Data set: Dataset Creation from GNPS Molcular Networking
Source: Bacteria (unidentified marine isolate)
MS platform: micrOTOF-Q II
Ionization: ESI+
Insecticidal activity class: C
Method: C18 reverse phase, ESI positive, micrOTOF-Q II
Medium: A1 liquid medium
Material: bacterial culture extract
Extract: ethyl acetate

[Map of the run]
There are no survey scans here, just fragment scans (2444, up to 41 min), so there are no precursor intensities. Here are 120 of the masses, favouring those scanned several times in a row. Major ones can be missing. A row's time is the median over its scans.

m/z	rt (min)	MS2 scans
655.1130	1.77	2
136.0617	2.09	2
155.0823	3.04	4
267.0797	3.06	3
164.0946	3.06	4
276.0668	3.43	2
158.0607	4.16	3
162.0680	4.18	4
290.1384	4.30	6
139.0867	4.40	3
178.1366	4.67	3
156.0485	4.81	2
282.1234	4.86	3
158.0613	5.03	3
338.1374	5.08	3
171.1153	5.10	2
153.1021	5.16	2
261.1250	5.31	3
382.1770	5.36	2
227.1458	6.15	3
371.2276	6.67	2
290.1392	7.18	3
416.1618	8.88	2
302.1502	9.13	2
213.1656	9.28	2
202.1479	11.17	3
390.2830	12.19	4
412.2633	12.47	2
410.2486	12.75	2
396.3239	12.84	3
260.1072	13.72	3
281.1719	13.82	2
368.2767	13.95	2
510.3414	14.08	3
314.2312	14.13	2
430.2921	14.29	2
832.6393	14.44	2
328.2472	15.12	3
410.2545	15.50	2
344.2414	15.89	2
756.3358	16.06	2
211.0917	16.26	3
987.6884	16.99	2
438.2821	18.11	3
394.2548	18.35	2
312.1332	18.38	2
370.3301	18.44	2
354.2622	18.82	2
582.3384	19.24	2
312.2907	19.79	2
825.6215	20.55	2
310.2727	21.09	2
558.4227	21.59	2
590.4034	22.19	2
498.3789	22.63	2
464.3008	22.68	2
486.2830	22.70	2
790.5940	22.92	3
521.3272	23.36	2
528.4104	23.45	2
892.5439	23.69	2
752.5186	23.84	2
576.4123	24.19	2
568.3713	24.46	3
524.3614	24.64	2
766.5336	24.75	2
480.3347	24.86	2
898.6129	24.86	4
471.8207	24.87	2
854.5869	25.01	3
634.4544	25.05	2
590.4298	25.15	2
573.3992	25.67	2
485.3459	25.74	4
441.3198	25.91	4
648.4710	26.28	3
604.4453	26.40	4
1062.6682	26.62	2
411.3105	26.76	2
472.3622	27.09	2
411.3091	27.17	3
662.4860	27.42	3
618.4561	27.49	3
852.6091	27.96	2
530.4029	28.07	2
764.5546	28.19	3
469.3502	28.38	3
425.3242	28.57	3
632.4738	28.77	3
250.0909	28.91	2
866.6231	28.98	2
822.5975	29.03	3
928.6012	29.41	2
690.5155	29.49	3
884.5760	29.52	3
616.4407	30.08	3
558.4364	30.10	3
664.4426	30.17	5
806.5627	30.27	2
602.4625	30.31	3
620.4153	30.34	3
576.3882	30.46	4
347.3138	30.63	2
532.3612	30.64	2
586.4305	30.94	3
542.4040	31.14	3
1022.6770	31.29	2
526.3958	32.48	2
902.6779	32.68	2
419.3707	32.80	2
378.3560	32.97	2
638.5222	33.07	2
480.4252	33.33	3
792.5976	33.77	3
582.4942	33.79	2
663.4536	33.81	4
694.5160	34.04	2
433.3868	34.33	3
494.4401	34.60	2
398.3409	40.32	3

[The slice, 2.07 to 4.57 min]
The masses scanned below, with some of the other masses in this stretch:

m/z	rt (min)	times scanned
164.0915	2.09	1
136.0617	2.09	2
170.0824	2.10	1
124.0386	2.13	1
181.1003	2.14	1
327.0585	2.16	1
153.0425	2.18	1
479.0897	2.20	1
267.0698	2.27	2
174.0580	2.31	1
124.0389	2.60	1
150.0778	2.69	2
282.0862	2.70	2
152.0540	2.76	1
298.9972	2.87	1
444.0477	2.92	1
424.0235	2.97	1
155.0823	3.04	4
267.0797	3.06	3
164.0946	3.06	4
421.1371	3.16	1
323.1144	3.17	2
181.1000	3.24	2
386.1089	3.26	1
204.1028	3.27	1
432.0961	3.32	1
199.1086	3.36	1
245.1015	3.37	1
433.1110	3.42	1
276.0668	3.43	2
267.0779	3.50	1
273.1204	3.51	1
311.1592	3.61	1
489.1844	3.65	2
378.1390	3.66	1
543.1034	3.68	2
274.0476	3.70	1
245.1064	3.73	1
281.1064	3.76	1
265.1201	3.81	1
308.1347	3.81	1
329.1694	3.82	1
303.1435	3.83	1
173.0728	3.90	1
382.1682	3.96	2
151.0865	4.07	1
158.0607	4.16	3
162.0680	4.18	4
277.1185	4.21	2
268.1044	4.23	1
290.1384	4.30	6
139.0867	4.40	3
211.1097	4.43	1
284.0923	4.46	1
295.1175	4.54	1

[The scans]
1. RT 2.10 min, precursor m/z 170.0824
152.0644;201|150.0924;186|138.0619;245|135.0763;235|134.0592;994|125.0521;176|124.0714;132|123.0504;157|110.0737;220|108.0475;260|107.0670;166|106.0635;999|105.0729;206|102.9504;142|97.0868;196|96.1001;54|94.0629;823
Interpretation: Fragment formulas: 134.0592 C8H8NO+, 106.0635 C7H8N+. Likely formula C8H11NO3 ([M+H]+, ion C8H12NO3+). Confidence 0.91.
Possible structures for C8H11NO3 [M+H]+ (probability):
- pyridoxine, Cc1ncc(CO)c(CO)c1O (0.43)
- 1-(2-hydroxyethyl)-2H-pyridine-5-carboxylic acid, O=C(O)C1=CN(CCO)CC=C1 (0.09)
- MR93B, CC(O)C(=Cc1cocn1)CO (0.08)
- something else (0.40)

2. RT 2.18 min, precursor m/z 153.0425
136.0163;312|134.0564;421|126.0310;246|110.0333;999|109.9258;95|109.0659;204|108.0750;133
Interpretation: Losses from the precursor: NH3 to 136.0163, HCN to 126.0310.

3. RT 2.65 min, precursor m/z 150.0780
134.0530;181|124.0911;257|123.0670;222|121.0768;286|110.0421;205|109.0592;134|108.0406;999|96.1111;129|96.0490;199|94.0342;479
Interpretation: Best ion formula, uncertain: C6H8N5+. Much of the strong signal is not assigned to this ion.

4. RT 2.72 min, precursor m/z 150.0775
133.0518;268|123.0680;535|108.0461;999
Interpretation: Composition C6H8N5+; not identified further.

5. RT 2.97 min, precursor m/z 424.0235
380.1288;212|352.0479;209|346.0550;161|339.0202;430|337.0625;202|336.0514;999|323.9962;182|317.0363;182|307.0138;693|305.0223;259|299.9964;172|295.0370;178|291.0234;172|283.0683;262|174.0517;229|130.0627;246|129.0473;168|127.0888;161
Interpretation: Ranked ion formulas (unconfirmed): C18H15ClNO7S+, score 0.15.

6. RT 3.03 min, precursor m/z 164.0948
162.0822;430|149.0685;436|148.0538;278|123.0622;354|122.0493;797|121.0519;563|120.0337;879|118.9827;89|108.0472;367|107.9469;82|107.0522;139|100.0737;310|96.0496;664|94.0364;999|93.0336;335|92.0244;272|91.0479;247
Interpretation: Best ion formula, uncertain: C7H10N5+. This scan alone may not settle the call. Much of the strong signal is not assigned to this ion.

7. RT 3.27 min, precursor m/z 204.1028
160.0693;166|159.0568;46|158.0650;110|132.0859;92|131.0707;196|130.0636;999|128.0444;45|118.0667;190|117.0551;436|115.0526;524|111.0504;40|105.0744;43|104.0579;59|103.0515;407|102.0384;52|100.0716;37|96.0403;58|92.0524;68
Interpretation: Assigned ions: 130.0636 C9H8N+, 115.0526 C9H7+. Likely formula C12H13NO2 ([M+H]+, ion C12H14NO2+). Confidence 0.94.

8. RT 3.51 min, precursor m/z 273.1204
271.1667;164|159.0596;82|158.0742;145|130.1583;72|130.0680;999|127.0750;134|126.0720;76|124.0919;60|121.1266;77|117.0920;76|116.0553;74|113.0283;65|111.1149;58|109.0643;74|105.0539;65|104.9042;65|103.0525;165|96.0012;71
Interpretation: Fragments with one fitting formula: 117.0920 C6H13O2+, 111.1149 C8H15+, 105.0539 C4H9O3+.

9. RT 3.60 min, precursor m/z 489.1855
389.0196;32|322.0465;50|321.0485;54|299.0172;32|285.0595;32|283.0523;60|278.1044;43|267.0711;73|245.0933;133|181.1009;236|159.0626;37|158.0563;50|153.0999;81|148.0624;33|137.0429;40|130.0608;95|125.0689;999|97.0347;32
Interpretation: Best ion formula, uncertain: C20H33N4O6S2+. This scan alone may not settle the call. Confidence 0.75.

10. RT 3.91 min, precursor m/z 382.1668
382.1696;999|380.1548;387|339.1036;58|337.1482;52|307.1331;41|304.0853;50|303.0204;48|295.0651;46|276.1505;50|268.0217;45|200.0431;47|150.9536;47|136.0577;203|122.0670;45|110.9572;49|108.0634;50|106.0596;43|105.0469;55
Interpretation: Losses from the precursor: C2H5NO2 to 307.1331. Fragments with one fitting formula: 108.0634 C3H10NO3+.

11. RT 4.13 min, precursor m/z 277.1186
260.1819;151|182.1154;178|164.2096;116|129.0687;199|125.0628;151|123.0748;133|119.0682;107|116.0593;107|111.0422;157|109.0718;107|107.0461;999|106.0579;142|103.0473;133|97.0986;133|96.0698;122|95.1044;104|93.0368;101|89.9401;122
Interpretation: [M+H]+ of C14H16N2O4; a weak lead is cyclo(3-Hydroxy-Pro-Tyr), O=C1NC(Cc2ccc(O)cc2)C(=O)N2CC(O)CC12 or something close to it. Confidence 0.51. Class: Carboxylic acids and derivatives. This scan alone may not settle the call.
Possible structures for C14H16N2O4 [M+H]+ (probability):
- cyclo(3-Hydroxy-Pro-Tyr), O=C1NC(Cc2ccc(O)cc2)C(=O)N2CC(O)CC12 (0.35)
- something else (0.65)

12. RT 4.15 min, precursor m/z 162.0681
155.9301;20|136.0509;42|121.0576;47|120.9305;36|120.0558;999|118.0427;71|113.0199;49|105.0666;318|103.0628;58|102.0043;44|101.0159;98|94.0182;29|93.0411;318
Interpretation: Likely formula C8H7N3O ([M+H]+, ion C8H8N3O+). This scan alone may not settle the call. Confidence 0.80.

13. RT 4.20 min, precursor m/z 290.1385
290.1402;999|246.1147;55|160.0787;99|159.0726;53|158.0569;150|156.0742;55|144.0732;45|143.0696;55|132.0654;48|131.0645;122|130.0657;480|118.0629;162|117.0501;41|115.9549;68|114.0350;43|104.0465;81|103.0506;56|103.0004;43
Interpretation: Peaks explained: 143.0696 C7H11O3+, 130.0657 C9H8N+, 118.0629 C8H8N+, 103.0004 C3H3O4+. Best ion formula, uncertain: C16H20NO4+. Confidence 0.60.

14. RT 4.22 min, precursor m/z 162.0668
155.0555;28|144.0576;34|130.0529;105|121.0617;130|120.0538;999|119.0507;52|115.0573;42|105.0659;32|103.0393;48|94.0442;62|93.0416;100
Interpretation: Likely formula C8H7N3O ([M+H]+, ion C8H8N3O+). Confidence 0.94.
Possible structures for C8H7N3O [M+H]+ (probability):
- 4-Acetylimidazo[4,5-c]pyridine, CC(=O)c1nccc2nc[nH]c12 (0.13)
- 1-(7H-pyrrolo[2,3-d]pyrimidin-2-yl)ethanone, CC(=O)c1ncc2cc[nH]c2n1 (0.06)
- something else (0.81)

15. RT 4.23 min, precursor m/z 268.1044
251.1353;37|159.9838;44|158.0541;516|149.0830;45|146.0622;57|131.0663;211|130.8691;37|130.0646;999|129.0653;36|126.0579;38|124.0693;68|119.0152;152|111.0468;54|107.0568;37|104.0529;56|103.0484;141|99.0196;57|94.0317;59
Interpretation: Ranked ion formulas (unconfirmed): C10H14N5O4+, score 0.59. If right, neutral C10H13N5O4, [M+H]+. If C10H14N5O4+: peaks explained: 158.0541 C5H8N3O3+, 99.0196 C3H3N2O2+.

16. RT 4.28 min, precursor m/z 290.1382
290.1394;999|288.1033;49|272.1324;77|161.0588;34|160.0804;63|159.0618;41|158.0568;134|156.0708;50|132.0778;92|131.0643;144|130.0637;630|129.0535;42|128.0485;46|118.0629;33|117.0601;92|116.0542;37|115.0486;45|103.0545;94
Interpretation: Best ion formula, uncertain: C16H20NO4+. Confidence 0.60.

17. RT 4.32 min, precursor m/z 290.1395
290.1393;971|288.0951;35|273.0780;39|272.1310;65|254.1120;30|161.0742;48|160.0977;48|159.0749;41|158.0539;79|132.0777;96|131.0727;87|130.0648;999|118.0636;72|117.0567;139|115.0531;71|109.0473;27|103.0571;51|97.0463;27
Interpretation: Fragment formulas: 130.0648 C9H8N+, 118.0636 C8H8N+, 115.0531 C9H7+. Likely formula C16H19NO4 ([M+H]+, ion C16H20NO4+). Confidence 0.85.

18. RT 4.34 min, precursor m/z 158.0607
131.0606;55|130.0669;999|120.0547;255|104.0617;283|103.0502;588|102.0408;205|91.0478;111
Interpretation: Best ion formula, uncertain: C10H8NO+. Another ion of the same compound would help confirm this.

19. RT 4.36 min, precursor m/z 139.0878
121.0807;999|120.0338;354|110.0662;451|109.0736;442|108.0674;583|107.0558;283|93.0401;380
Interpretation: Composition C7H11N2O+; not identified further. This scan alone may not settle the call.

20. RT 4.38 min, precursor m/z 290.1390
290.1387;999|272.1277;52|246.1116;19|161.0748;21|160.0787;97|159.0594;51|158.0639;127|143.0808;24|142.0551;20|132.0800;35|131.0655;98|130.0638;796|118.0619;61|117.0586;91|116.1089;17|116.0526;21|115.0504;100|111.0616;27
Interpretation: Assigned ions: 272.1277 C16H18NO3+, 132.0800 C9H10N+, 130.0638 C9H8N+. Likely formula C16H19NO4 ([M+H]+, ion C16H20NO4+). Confidence 0.88.

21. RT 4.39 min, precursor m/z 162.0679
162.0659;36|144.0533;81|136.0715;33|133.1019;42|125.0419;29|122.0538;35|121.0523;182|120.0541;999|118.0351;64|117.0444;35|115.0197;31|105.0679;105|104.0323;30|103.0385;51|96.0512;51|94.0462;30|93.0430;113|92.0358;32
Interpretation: Assigned product ions: 144.0533 C8H6N3+, 120.0541 C6H6N3+, 93.0430 C5H5N2+. Likely formula C8H7N3O ([M+H]+, ion C8H8N3O+). Confidence 0.94.
Possible structures for C8H7N3O [M+H]+ (probability):
- 4-Acetylimidazo[4,5-c]pyridine, CC(=O)c1nccc2nc[nH]c12 (0.13)
- 1-(7H-pyrrolo[2,3-d]pyrimidin-2-yl)ethanone, CC(=O)c1ncc2cc[nH]c2n1 (0.06)
- something else (0.81)

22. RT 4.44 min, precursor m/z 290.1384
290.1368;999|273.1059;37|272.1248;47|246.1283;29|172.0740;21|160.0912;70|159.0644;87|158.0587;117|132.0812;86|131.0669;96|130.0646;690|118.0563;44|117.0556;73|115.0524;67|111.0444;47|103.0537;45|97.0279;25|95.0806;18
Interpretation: Likely formula C16H19NO4 ([M+H]+, ion C16H20NO4+). Confidence 0.84. Class: Indoles and derivatives.

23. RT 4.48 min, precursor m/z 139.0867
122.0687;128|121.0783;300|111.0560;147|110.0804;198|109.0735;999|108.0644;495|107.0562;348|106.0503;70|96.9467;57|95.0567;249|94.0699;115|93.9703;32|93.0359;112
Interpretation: Composition C7H11N2O+; not identified further. This scan alone may not settle the call. Much of the strong signal is not assigned to this ion.

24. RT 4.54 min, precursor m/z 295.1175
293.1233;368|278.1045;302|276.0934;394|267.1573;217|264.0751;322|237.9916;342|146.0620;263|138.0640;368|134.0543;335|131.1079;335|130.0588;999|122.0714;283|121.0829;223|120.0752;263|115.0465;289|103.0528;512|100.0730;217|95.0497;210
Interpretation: Losses from the precursor: CH5N to 264.0751. Fragments with one fitting formula: 131.1079 C7H15O2+.

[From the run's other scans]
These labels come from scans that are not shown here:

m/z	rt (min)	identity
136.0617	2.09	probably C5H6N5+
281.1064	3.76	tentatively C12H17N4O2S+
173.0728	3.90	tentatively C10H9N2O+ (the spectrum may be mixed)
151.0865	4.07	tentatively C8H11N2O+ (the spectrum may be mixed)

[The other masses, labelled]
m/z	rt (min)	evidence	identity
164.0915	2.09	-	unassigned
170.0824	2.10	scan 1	probably C8H11NO3 [M+H]+
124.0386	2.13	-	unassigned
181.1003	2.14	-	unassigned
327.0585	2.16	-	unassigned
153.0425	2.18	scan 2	unassigned
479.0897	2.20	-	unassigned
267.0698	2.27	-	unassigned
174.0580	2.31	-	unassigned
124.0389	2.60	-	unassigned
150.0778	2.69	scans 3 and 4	tentatively C6H8N5+ (the spectrum may be mixed)
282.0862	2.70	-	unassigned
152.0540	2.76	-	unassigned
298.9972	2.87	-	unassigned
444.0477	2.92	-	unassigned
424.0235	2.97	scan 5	unassigned
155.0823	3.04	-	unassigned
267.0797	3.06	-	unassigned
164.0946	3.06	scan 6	tentatively C7H10N5+ (the spectrum may be mixed)
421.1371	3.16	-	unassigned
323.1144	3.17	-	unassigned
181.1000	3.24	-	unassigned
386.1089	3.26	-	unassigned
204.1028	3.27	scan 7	probably C12H13NO2 [M+H]+
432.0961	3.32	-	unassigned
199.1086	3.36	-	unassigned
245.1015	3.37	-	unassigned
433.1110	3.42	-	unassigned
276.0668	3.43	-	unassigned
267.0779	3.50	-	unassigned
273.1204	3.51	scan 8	unassigned
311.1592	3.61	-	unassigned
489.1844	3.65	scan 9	tentatively C20H33N4O6S2+
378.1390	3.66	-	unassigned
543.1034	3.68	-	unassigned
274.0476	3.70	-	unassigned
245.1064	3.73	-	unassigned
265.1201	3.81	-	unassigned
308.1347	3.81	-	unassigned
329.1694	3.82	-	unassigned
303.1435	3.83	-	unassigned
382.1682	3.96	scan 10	unassigned
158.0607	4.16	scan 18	tentatively C10H8NO+
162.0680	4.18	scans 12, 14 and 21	probably C8H7N3O [M+H]+
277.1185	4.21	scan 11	tentatively cyclo(3-Hydroxy-Pro-Tyr) or an isomer, C14H16N2O4 [M+H]+
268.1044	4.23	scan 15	unassigned
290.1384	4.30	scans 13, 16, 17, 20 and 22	probably C16H19NO4 [M+H]+
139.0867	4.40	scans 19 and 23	probably C7H11N2O+
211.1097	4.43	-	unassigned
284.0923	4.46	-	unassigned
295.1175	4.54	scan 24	unassigned